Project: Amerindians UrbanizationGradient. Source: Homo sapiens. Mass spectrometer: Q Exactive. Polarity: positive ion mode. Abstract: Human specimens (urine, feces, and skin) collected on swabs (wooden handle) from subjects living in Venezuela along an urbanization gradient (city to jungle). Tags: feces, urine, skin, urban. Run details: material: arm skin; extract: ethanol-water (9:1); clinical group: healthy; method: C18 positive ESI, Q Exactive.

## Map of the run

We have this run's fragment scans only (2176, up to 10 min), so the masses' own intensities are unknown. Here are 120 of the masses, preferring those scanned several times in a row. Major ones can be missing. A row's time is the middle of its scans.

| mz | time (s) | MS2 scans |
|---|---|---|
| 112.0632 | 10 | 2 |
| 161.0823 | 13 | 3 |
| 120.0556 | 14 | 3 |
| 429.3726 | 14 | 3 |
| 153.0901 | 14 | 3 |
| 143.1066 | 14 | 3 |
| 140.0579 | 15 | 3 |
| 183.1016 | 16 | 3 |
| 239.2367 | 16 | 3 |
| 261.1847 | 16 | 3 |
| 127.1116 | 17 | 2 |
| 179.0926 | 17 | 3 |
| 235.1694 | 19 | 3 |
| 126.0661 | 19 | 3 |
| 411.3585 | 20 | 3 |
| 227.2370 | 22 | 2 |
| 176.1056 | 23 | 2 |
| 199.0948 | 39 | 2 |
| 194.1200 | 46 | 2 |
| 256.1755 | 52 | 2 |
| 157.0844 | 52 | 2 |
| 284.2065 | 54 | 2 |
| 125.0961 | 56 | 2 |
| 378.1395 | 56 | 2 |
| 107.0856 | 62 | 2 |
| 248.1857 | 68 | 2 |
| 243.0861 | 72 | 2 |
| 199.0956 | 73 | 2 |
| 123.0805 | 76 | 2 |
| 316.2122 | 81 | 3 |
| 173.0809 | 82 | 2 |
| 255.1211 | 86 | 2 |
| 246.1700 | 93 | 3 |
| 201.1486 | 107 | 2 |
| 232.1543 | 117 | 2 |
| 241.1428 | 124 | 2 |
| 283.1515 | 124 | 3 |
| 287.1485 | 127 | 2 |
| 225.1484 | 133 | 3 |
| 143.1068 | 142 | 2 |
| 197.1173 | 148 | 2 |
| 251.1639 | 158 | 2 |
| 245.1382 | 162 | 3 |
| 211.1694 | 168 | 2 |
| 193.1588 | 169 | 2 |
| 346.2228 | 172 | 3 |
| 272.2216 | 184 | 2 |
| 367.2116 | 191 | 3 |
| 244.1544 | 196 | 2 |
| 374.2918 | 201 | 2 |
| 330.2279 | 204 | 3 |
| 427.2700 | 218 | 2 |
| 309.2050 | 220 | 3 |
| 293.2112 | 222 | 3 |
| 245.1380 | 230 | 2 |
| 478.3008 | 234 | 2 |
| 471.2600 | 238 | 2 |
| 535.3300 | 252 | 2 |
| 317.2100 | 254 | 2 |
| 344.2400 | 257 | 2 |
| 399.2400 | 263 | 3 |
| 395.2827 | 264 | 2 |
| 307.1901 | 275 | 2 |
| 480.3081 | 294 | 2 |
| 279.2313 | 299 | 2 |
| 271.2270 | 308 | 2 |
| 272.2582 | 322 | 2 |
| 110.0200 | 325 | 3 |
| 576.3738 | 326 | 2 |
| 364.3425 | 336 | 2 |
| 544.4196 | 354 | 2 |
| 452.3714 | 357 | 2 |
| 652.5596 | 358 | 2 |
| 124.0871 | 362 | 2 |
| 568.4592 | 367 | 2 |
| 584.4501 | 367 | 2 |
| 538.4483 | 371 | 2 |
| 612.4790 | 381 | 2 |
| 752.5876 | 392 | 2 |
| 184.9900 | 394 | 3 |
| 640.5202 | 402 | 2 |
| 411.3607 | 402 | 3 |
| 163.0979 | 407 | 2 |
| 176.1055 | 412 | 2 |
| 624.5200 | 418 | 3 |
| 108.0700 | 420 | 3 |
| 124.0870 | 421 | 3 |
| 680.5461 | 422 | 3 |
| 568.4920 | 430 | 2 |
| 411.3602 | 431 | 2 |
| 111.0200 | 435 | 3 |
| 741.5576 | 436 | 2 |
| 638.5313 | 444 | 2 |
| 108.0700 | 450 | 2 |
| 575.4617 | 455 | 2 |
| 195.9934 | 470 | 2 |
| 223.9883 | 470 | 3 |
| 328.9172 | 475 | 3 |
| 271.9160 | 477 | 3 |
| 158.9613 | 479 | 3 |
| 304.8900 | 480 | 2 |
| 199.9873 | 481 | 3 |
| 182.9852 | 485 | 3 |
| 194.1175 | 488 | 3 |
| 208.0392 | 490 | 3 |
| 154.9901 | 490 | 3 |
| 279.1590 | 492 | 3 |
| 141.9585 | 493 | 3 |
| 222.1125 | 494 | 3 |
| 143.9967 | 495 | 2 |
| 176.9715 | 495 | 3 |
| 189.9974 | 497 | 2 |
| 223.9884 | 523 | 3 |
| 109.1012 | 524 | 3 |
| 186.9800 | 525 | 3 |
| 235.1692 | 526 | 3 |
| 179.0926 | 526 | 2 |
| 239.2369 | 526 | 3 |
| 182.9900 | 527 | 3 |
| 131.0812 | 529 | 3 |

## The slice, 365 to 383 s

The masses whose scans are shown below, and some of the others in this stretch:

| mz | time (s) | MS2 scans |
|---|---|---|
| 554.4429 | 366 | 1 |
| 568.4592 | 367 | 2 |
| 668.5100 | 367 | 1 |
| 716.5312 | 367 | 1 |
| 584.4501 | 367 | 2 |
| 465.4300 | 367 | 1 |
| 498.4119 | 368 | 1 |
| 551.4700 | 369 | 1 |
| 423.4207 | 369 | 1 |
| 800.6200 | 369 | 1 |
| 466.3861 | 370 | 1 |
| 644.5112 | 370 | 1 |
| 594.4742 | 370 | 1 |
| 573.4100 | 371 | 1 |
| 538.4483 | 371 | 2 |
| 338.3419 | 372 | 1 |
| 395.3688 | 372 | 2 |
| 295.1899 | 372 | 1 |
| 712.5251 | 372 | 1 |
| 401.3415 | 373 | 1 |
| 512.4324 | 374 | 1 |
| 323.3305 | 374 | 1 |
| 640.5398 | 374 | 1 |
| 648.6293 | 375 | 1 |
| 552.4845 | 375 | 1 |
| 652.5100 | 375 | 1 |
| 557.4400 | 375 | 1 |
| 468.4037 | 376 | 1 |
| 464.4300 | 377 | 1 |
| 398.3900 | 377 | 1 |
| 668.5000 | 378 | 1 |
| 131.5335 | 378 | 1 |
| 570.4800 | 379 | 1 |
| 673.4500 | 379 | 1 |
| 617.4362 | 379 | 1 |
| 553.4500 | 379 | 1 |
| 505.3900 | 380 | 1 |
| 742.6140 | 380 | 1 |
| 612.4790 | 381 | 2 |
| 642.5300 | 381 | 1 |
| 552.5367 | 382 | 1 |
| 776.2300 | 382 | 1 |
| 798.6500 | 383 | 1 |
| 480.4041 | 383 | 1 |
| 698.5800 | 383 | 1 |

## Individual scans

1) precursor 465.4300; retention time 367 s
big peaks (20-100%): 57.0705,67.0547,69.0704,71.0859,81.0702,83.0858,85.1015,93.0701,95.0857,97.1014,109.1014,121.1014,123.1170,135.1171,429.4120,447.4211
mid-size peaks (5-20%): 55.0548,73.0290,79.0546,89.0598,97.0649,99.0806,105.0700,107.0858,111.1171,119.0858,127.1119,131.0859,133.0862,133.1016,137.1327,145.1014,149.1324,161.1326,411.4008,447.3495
Ion formula C30H57O3+; adduct and structure open. (p = 0.97).
Annotated peaks: m/z 447.4211 C30H55O2+ loss of H2O; m/z 161.1326 C12H17+; m/z 149.1324 C11H17+; m/z 145.1014 C11H13+; m/z 137.1327 C10H17+; m/z 135.1171 C10H15+; m/z 131.0859 C10H11+; m/z 127.1119 C8H15O+; m/z 123.1170 C9H15+; m/z 119.0858 C9H11+; m/z 111.1171 C8H15+; m/z 109.1014 C8H13+; m/z 107.0858 C8H11+; m/z 105.0700 C8H9+; m/z 99.0806 C6H11O+; m/z 97.1014 C7H13+; m/z 97.0649 C6H9O+; m/z 95.0857 C7H11+; m/z 93.0701 C7H9+; m/z 85.1015 C6H13+; m/z 83.0858 C6H11+; m/z 81.0702 C6H9+; m/z 79.0546 C6H7+; m/z 73.0290 C3H5O2+; m/z 71.0859 C5H11+; m/z 69.0704 C5H9+; m/z 67.0547 C5H7+; m/z 57.0705 C4H9+; m/z 55.0548 C4H7+

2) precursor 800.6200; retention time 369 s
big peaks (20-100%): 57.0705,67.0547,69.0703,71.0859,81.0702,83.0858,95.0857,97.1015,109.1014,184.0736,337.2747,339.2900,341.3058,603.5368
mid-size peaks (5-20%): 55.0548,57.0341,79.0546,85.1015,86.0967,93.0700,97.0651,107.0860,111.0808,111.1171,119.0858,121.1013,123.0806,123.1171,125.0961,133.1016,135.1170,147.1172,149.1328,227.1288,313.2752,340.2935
Formula only (level 4): ion C45H87NO8P+; adduct uncertain.
Annotated peaks: m/z 603.5368 C39H71O4+; m/z 341.3058 C21H41O3+; m/z 339.2900 C21H39O3+; m/z 337.2747 C21H37O3+; m/z 313.2752 C19H37O3+; m/z 227.1288 C12H19O4+; m/z 184.0736 C5H15NO4P+; m/z 149.1328 C11H17+; m/z 147.1172 C11H15+; m/z 135.1170 C10H15+; m/z 123.1171 C9H15+; m/z 119.0858 C9H11+; m/z 111.1171 C8H15+; m/z 111.0808 C7H11O+; m/z 109.1014 C8H13+; m/z 107.0860 C8H11+; m/z 97.1015 C7H13+; m/z 97.0651 C6H9O+; m/z 95.0857 C7H11+; m/z 93.0700 C7H9+; m/z 86.0967 C5H12N+; m/z 85.1015 C6H13+; m/z 83.0858 C6H11+; m/z 81.0702 C6H9+; m/z 79.0546 C6H7+; m/z 71.0859 C5H11+; m/z 69.0703 C5H9+; m/z 67.0547 C5H7+; m/z 57.0705 C4H9+; m/z 57.0341 C3H5O+; m/z 55.0548 C4H7+

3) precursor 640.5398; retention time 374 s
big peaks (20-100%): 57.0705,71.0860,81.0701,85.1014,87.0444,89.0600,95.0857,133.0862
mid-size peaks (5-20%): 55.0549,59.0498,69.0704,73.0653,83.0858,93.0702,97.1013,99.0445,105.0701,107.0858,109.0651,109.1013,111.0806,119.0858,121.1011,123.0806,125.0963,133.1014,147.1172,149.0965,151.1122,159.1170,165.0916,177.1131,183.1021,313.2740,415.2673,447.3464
Small ions: 165.0916 C10H13O2+, 159.1170 C12H15+, 151.1122 C10H15O+, 149.0965 C10H13O+, 147.1172 C11H15+, 119.0858 C9H11+, 111.0806 C7H11O+, 109.1013 C8H13+, 109.0651 C7H9O+, 107.0858 C8H11+, 105.0701 C8H9+, 99.0445 C5H7O2+, 97.1013 C7H13+, 95.0857 C7H11+, 93.0702 C7H9+, 89.0600 C4H9O2+, 87.0444 C4H7O2+, 85.1014 C6H13+, 83.0858 C6H11+, 81.0701 C6H9+, 73.0653 C4H9O+, 71.0860 C5H11+, 69.0704 C5H9+, 59.0498 C3H7O+, 57.0705 C4H9+, 55.0549 C4H7+. Formula: undetermined. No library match.

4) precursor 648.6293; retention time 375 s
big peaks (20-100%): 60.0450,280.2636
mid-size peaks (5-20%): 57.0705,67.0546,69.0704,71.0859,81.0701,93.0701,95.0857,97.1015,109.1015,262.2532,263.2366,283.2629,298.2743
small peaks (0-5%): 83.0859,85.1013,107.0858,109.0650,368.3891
Ion formula C42H82NO3+; adduct and structure open. (p = 0.99).
Annotated peaks: m/z 368.3891 C24H50NO+; m/z 298.2743 C18H36NO2+; m/z 283.2629 C18H35O2+; m/z 280.2636 C18H34NO+; m/z 263.2366 C18H31O+; m/z 262.2532 C18H32N+; m/z 109.1015 C8H13+; m/z 109.0650 C7H9O+; m/z 107.0858 C8H11+; m/z 97.1015 C7H13+; m/z 95.0857 C7H11+; m/z 93.0701 C7H9+; m/z 85.1013 C6H13+; m/z 83.0859 C6H11+; m/z 81.0701 C6H9+; m/z 71.0859 C5H11+; m/z 69.0704 C5H9+; m/z 67.0546 C5H7+; m/z 60.0450 C2H6NO+; m/z 57.0705 C4H9+

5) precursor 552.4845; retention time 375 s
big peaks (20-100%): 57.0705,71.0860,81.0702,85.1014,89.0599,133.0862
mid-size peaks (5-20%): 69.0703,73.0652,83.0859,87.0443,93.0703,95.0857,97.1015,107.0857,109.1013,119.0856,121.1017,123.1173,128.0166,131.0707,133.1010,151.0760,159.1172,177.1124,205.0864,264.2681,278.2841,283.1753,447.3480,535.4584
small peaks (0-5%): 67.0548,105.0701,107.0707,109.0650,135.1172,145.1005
Likely formula C30H62O7 ([M+NH4]+, ion C30H66NO7+). (p = 0.70).
Annotated peaks: m/z 535.4584 C30H63O7+ loss of NH3; m/z 283.1753 C12H27O7+; m/z 278.2841 C19H36N+; m/z 264.2681 C18H34N+; m/z 159.1172 C12H15+; m/z 151.0760 C9H11O2+; m/z 145.1005 C11H13+; m/z 135.1172 C10H15+; m/z 131.0707 C6H11O3+; m/z 123.1173 C9H15+; m/z 119.0856 C9H11+; m/z 109.1013 C8H13+; m/z 109.0650 C7H9O+; m/z 107.0857 C8H11+; m/z 107.0707 C4H11O3+; m/z 105.0701 C8H9+; m/z 97.1015 C7H13+; m/z 95.0857 C7H11+; m/z 93.0703 C7H9+; m/z 87.0443 C4H7O2+; m/z 85.1014 C6H13+; m/z 83.0859 C6H11+; m/z 81.0702 C6H9+; m/z 73.0652 C4H9O+; m/z 71.0860 C5H11+; m/z 69.0703 C5H9+; m/z 67.0548 C5H7+; m/z 57.0705 C4H9+
Structure candidates for C30H62O7 [M+NH4]+, most likely first: CCCCCCCCCCCCCCCCCCOCCOCCOCCOCCOCCOCCO: 38%; not listed: 62%

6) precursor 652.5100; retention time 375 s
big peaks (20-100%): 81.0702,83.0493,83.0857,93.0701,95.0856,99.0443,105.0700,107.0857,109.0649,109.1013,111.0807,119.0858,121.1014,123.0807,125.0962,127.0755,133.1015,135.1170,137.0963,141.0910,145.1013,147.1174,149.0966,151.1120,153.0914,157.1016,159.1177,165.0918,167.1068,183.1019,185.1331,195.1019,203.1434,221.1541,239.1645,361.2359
Small ions: 165.0918 C10H13O2+, 157.1016 C12H13+, 153.0914 C9H13O2+, 151.1120 C10H15O+, 149.0966 C10H13O+, 147.1174 C11H15+, 145.1013 C11H13+, 141.0910 C8H13O2+, 137.0963 C9H13O+, 135.1170 C10H15+, 127.0755 C7H11O2+, 119.0858 C9H11+, 111.0807 C7H11O+, 109.1013 C8H13+, 109.0649 C7H9O+, 107.0857 C8H11+, 105.0700 C8H9+, 99.0443 C5H7O2+, 95.0856 C7H11+, 93.0701 C7H9+, 83.0857 C6H11+, 83.0493 C5H7O+, 81.0702 C6H9+. Formula: undetermined. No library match.

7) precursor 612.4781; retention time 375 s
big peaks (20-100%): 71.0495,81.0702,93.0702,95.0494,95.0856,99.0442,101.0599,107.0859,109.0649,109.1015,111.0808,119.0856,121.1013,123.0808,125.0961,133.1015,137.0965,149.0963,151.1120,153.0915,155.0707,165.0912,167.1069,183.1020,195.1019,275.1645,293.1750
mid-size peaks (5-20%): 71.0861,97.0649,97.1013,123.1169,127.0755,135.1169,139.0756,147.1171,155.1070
Small ions: 155.1070 C9H15O2+, 155.0707 C8H11O3+, 153.0915 C9H13O2+, 151.1120 C10H15O+, 149.0963 C10H13O+, 147.1171 C11H15+, 137.0965 C9H13O+, 135.1169 C10H15+, 127.0755 C7H11O2+, 123.1169 C9H15+, 119.0856 C9H11+, 111.0808 C7H11O+, 109.1015 C8H13+, 109.0649 C7H9O+, 107.0859 C8H11+, 101.0599 C5H9O2+, 99.0442 C5H7O2+, 97.1013 C7H13+, 97.0649 C6H9O+, 95.0856 C7H11+, 95.0494 C6H7O+, 93.0702 C7H9+, 81.0702 C6H9+, 71.0861 C5H11+, 71.0495 C4H7O+. Formula: undetermined. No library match.

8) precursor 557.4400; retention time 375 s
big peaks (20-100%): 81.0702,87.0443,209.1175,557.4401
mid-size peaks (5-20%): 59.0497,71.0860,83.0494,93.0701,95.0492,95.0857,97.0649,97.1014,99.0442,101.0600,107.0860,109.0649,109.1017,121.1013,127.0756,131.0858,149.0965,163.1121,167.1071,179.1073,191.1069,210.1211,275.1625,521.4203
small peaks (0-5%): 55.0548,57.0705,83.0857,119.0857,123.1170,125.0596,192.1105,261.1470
Appears at about the same time as scan 5, and the two masses fit one molecule, C30H62O7, as [M+NH4]+ there and [M+Na]+ here. Tentatively CCCCCCCCCCCCCCCCCCOCCOCCOCCOCCOCCOCCO or a related isomer (C30H62O7, [M+Na]+). Another ion of the same compound would help confirm this. (p = 0.55).
Annotated peaks: m/z 557.4401 C30H62NaO7+ (precursor); m/z 209.1175 C12H17O3+; m/z 191.1069 C12H15O2+; m/z 179.1073 C11H15O2+; m/z 167.1071 C10H15O2+; m/z 163.1121 C11H15O+; m/z 149.0965 C10H13O+; m/z 131.0858 C10H11+; m/z 127.0756 C7H11O2+; m/z 125.0596 C7H9O2+; m/z 123.1170 C9H15+; m/z 119.0857 C9H11+; m/z 109.1017 C8H13+; m/z 109.0649 C7H9O+; m/z 107.0860 C8H11+; m/z 101.0600 C5H9O2+; m/z 99.0442 C5H7O2+; m/z 97.1014 C7H13+; m/z 97.0649 C6H9O+; m/z 95.0857 C7H11+; m/z 95.0492 C6H7O+; m/z 93.0701 C7H9+; m/z 87.0443 C4H7O2+; m/z 83.0857 C6H11+; m/z 83.0494 C5H7O+; m/z 81.0702 C6H9+; m/z 71.0860 C5H11+; m/z 59.0497 C3H7O+; m/z 57.0705 C4H9+; m/z 55.0548 C4H7+

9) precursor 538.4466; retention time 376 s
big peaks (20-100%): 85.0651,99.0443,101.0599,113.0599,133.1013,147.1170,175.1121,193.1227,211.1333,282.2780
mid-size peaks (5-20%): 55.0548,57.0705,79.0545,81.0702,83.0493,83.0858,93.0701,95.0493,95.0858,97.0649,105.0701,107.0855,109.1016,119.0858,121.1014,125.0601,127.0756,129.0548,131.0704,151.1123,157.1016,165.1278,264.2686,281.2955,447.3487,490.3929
Ion formula probably C32H60NO5+. (p = 0.86).
Annotated peaks: m/z 264.2686 C18H34N+; m/z 211.1333 C12H19O3+; m/z 193.1227 C12H17O2+; m/z 175.1121 C12H15O+; m/z 165.1278 C11H17O+; m/z 157.1016 C12H13+; m/z 151.1123 C10H15O+; m/z 147.1170 C11H15+; m/z 131.0704 C6H11O3+; m/z 129.0548 C6H9O3+; m/z 127.0756 C7H11O2+; m/z 125.0601 C7H9O2+; m/z 119.0858 C9H11+; m/z 113.0599 C6H9O2+; m/z 109.1016 C8H13+; m/z 107.0855 C8H11+; m/z 105.0701 C8H9+; m/z 101.0599 C5H9O2+; m/z 99.0443 C5H7O2+; m/z 97.0649 C6H9O+; m/z 95.0858 C7H11+; m/z 95.0493 C6H7O+; m/z 93.0701 C7H9+; m/z 85.0651 C5H9O+; m/z 83.0858 C6H11+; m/z 83.0493 C5H7O+; m/z 81.0702 C6H9+; m/z 79.0545 C6H7+; m/z 57.0705 C4H9+; m/z 55.0548 C4H7+

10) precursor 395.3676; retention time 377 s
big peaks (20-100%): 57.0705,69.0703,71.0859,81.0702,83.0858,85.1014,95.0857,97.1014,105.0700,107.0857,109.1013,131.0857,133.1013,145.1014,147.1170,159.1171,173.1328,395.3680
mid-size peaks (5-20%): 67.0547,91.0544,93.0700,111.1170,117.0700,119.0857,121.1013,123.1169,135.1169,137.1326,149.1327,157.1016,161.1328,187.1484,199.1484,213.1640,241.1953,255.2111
Likely formula C29H50O2 ([M+H-2H2O]+, ion C29H47+). (p = 0.86).
Annotated peaks: m/z 395.3680 C29H47+ (precursor); m/z 255.2111 C19H27+; m/z 241.1953 C18H25+; m/z 213.1640 C16H21+; m/z 199.1484 C15H19+; m/z 187.1484 C14H19+; m/z 173.1328 C13H17+; m/z 161.1328 C12H17+; m/z 159.1171 C12H15+; m/z 157.1016 C12H13+; m/z 149.1327 C11H17+; m/z 147.1170 C11H15+; m/z 145.1014 C11H13+; m/z 137.1326 C10H17+; m/z 135.1169 C10H15+; m/z 131.0857 C10H11+; m/z 123.1169 C9H15+; m/z 119.0857 C9H11+; m/z 117.0700 C9H9+; m/z 111.1170 C8H15+; m/z 109.1013 C8H13+; m/z 107.0857 C8H11+; m/z 105.0700 C8H9+; m/z 97.1014 C7H13+; m/z 95.0857 C7H11+; m/z 93.0700 C7H9+; m/z 91.0544 C7H7+; m/z 85.1014 C6H13+; m/z 83.0858 C6H11+; m/z 81.0702 C6H9+; m/z 71.0859 C5H11+; m/z 69.0703 C5H9+; m/z 67.0547 C5H7+; m/z 57.0705 C4H9+

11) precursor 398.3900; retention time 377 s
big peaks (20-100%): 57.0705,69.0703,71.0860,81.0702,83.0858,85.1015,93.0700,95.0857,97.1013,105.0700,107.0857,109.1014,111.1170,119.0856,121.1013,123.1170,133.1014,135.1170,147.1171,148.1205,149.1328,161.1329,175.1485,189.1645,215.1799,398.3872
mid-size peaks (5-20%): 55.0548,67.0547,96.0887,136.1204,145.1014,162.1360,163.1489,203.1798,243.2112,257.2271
Small ions: 163.1489 C12H19+, 161.1329 C12H17+, 149.1328 C11H17+, 147.1171 C11H15+, 145.1014 C11H13+, 135.1170 C10H15+, 123.1170 C9H15+, 119.0856 C9H11+, 111.1170 C8H15+, 109.1014 C8H13+, 107.0857 C8H11+, 105.0700 C8H9+, 97.1013 C7H13+, 95.0857 C7H11+, 93.0700 C7H9+, 85.1015 C6H13+, 83.0858 C6H11+, 81.0702 C6H9+, 71.0860 C5H11+, 69.0703 C5H9+, 67.0547 C5H7+, 57.0705 C4H9+, 55.0548 C4H7+. Formula: undetermined. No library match.

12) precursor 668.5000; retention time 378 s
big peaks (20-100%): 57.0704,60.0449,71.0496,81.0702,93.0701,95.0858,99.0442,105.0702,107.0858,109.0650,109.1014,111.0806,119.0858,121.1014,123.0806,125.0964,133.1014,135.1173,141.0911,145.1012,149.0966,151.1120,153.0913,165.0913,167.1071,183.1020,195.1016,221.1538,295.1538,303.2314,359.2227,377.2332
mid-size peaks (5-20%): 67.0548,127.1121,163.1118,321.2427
Small ions: 167.1071 C10H15O2+, 165.0913 C10H13O2+, 163.1118 C11H15O+, 153.0913 C9H13O2+, 151.1120 C10H15O+, 149.0966 C10H13O+, 145.1012 C11H13+, 141.0911 C8H13O2+, 135.1173 C10H15+, 127.1121 C8H15O+, 119.0858 C9H11+, 111.0806 C7H11O+, 109.1014 C8H13+, 109.0650 C7H9O+, 107.0858 C8H11+, 105.0702 C8H9+, 99.0442 C5H7O2+, 95.0858 C7H11+, 93.0701 C7H9+, 81.0702 C6H9+, 71.0496 C4H7O+, 67.0548 C5H7+, 60.0449 C2H6NO+, 57.0704 C4H9+. Candidate ion formulas, none certain: C38H71NO6P+ 0.38. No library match.

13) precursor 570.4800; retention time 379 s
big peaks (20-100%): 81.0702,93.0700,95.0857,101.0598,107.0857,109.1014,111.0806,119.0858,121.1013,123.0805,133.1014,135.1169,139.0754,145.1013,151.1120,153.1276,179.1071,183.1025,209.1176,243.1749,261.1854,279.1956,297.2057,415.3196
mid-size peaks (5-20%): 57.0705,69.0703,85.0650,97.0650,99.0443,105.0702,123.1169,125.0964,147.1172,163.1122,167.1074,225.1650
Small ions: 167.1074 C10H15O2+, 163.1122 C11H15O+, 153.1276 C10H17O+, 151.1120 C10H15O+, 147.1172 C11H15+, 145.1013 C11H13+, 135.1169 C10H15+, 123.1169 C9H15+, 119.0858 C9H11+, 111.0806 C7H11O+, 109.1014 C8H13+, 107.0857 C8H11+, 105.0702 C8H9+, 101.0598 C5H9O2+, 99.0443 C5H7O2+, 97.0650 C6H9O+, 95.0857 C7H11+, 93.0700 C7H9+, 85.0650 C5H9O+, 81.0702 C6H9+, 69.0703 C5H9+, 57.0705 C4H9+. Formula: undetermined. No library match.

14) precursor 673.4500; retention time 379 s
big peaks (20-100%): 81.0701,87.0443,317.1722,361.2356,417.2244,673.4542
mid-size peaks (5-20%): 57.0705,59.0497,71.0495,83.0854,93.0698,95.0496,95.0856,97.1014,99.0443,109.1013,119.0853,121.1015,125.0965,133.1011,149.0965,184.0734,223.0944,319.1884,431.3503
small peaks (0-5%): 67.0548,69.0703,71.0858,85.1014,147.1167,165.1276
Small ions: 149.0965 C10H13O+, 119.0853 C9H11+, 109.1013 C8H13+, 99.0443 C5H7O2+, 97.1014 C7H13+, 95.0856 C7H11+, 95.0496 C6H7O+, 93.0698 C7H9+, 87.0443 C4H7O2+, 83.0854 C6H11+, 81.0701 C6H9+, 71.0495 C4H7O+, 59.0497 C3H7O+, 57.0705 C4H9+. Formula: undetermined. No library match.

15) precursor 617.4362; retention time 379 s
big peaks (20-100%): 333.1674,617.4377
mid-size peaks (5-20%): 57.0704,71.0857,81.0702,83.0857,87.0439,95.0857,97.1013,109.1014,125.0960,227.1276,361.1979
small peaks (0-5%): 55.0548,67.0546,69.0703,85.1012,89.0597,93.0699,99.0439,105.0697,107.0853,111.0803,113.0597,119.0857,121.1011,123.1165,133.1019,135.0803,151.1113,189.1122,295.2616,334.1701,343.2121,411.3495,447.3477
Ion formula probably C35H62NaO7+. This scan alone may not settle the call. (p = 0.58).
Annotated peaks: m/z 617.4377 C35H62NaO7+ (precursor); m/z 447.3477 C28H47O4+; m/z 361.1979 C19H30NaO5+; m/z 343.2121 C18H31O6+; m/z 333.1674 C17H26NaO5+; m/z 295.2616 C17H36NaO2+; m/z 227.1276 C12H19O4+; m/z 189.1122 C9H17O4+; m/z 151.1113 C10H15O+; m/z 135.0803 C9H11O+; m/z 123.1165 C9H15+; m/z 119.0857 C9H11+; m/z 113.0597 C6H9O2+; m/z 111.0803 C7H11O+; m/z 109.1014 C8H13+; m/z 107.0853 C8H11+; m/z 105.0697 C8H9+; m/z 99.0439 C5H7O2+; m/z 97.1013 C7H13+; m/z 95.0857 C7H11+; m/z 93.0699 C7H9+; m/z 87.0439 C4H7O2+; m/z 85.1012 C6H13+; m/z 83.0857 C6H11+; m/z 81.0702 C6H9+; m/z 71.0857 C5H11+; m/z 69.0703 C5H9+; m/z 67.0546 C5H7+; m/z 57.0704 C4H9+; m/z 55.0548 C4H7+

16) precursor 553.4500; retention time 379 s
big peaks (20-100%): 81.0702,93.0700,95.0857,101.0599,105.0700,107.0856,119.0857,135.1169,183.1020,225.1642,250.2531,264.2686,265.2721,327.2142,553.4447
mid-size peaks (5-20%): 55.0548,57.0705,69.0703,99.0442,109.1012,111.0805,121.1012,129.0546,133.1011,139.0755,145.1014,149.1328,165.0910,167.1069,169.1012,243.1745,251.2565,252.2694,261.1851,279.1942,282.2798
Small ions: 169.1012 C13H13+, 149.1328 C11H17+, 145.1014 C11H13+, 135.1169 C10H15+, 129.0546 C6H9O3+, 119.0857 C9H11+, 111.0805 C7H11O+, 109.1012 C8H13+, 107.0856 C8H11+, 105.0700 C8H9+, 101.0599 C5H9O2+, 99.0442 C5H7O2+, 95.0857 C7H11+, 93.0700 C7H9+, 81.0702 C6H9+, 69.0703 C5H9+, 57.0705 C4H9+, 55.0548 C4H7+. Formula: undetermined. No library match.

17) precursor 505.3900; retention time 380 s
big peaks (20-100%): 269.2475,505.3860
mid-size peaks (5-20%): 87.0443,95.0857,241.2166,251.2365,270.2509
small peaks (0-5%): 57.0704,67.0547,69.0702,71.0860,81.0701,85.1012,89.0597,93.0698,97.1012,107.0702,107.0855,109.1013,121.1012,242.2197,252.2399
Small ions: 109.1013 C8H13+, 107.0855 C8H11+, 95.0857 C7H11+, 89.0597 C4H9O2+, 87.0443 C4H7O2+, 81.0701 C6H9+, 71.0860 C5H11+, 69.0702 C5H9+, 57.0704 C4H9+. Formula: undetermined. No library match.

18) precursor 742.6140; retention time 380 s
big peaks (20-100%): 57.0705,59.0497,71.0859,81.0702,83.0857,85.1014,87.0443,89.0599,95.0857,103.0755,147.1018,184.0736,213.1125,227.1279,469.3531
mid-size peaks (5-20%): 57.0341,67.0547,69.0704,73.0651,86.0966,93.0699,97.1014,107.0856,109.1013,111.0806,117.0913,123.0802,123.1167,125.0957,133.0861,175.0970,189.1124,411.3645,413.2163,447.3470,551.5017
Small ions: 147.1018 C7H15O3+, 123.1167 C9H15+, 117.0913 C6H13O2+, 111.0806 C7H11O+, 109.1013 C8H13+, 107.0856 C8H11+, 103.0755 C5H11O2+, 97.1014 C7H13+, 95.0857 C7H11+, 93.0699 C7H9+, 89.0599 C4H9O2+, 87.0443 C4H7O2+, 86.0966 C5H12N+, 85.1014 C6H13+, 83.0857 C6H11+, 81.0702 C6H9+, 73.0651 C4H9O+, 71.0859 C5H11+, 69.0704 C5H9+, 67.0547 C5H7+, 59.0497 C3H7O+, 57.0705 C4H9+, 57.0341 C3H5O+. Formula: undetermined. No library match.

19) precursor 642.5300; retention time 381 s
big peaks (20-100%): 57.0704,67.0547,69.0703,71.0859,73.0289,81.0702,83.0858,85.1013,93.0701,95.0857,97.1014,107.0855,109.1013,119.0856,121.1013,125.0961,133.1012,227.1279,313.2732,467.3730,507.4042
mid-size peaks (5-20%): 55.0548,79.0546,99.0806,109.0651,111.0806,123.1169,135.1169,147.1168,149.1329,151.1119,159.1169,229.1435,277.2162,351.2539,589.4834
Ion formula probably C37H72NO7+. (p = 0.69).
Annotated peaks: m/z 589.4834 C37H65O5+ loss of 2 H2O + NH3; m/z 467.3730 C28H51O5+; m/z 351.2539 C21H35O4+; m/z 313.2732 C19H37O3+; m/z 277.2162 C18H29O2+; m/z 229.1435 C12H21O4+; m/z 227.1279 C12H19O4+; m/z 159.1169 C12H15+; m/z 151.1119 C10H15O+; m/z 149.1329 C11H17+; m/z 147.1168 C11H15+; m/z 135.1169 C10H15+; m/z 123.1169 C9H15+; m/z 119.0856 C9H11+; m/z 111.0806 C7H11O+; m/z 109.1013 C8H13+; m/z 109.0651 C7H9O+; m/z 107.0855 C8H11+; m/z 99.0806 C6H11O+; m/z 97.1014 C7H13+; m/z 95.0857 C7H11+; m/z 93.0701 C7H9+; m/z 85.1013 C6H13+; m/z 83.0858 C6H11+; m/z 81.0702 C6H9+; m/z 79.0546 C6H7+; m/z 73.0289 C3H5O2+; m/z 71.0859 C5H11+; m/z 69.0703 C5H9+; m/z 67.0547 C5H7+; m/z 57.0704 C4H9+; m/z 55.0548 C4H7+

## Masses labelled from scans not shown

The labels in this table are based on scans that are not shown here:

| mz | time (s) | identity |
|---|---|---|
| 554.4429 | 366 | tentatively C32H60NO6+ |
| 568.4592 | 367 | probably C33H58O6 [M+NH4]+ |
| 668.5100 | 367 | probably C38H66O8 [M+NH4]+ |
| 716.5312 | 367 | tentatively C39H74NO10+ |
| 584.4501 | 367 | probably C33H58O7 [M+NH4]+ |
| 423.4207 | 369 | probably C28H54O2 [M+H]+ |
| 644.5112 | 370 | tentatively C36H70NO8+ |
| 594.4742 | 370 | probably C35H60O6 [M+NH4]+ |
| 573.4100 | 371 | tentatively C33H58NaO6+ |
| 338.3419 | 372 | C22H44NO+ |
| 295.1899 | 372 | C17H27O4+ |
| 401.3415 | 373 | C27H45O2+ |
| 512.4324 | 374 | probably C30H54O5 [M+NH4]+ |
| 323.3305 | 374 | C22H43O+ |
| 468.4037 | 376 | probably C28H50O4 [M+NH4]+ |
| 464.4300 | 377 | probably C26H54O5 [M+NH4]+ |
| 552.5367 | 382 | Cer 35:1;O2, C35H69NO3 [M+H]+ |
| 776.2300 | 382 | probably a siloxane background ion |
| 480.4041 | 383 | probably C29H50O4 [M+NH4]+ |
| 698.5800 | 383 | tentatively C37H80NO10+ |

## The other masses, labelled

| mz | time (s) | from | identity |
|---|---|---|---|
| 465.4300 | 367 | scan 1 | C30H57O3+ |
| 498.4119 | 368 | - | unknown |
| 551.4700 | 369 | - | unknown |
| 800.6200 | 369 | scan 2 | C45H87NO8P+ |
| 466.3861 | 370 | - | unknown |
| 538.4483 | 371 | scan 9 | tentatively C32H60NO5+ |
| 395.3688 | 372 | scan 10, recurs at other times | probably C29H50O2 [M+H-2H2O]+ (perhaps background, or a peak's tail) |
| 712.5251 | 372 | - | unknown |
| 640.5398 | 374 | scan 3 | unknown |
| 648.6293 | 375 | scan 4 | C42H82NO3+ |
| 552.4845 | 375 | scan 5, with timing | probably [M+NH4]+ of the molecule that gives 557.4400 (tentatively CCCCCCCCCCCCCCCCCCOCCOCCOCCOCCOCCOCCO or an isomer), usually a lab contaminant |
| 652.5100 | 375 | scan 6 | unknown |
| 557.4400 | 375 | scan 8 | tentatively CCCCCCCCCCCCCCCCCCOCCOCCOCCOCCOCCOCCO or an isomer, C30H62O7 [M+Na]+, usually a lab contaminant |
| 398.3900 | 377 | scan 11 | unknown |
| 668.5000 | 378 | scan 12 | unknown |
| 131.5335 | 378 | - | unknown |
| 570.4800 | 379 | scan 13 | unknown |
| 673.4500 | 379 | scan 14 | unknown |
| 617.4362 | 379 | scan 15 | tentatively C35H62NaO7+ |
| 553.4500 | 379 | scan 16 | unknown |
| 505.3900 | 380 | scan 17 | unknown |
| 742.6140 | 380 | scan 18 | unknown |
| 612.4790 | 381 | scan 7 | unknown |
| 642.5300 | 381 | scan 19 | tentatively C37H72NO7+ |
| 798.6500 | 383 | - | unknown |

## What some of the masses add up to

- At 375 s, 2 masses probably come from one molecule, tentatively CCCCCCCCCCCCCCCCCCOCCOCCOCCOCCOCCOCCO or an isomer (C30H62O7), usually a lab contaminant: 557.4400 [M+Na]+ and 552.4845 [M+NH4]+.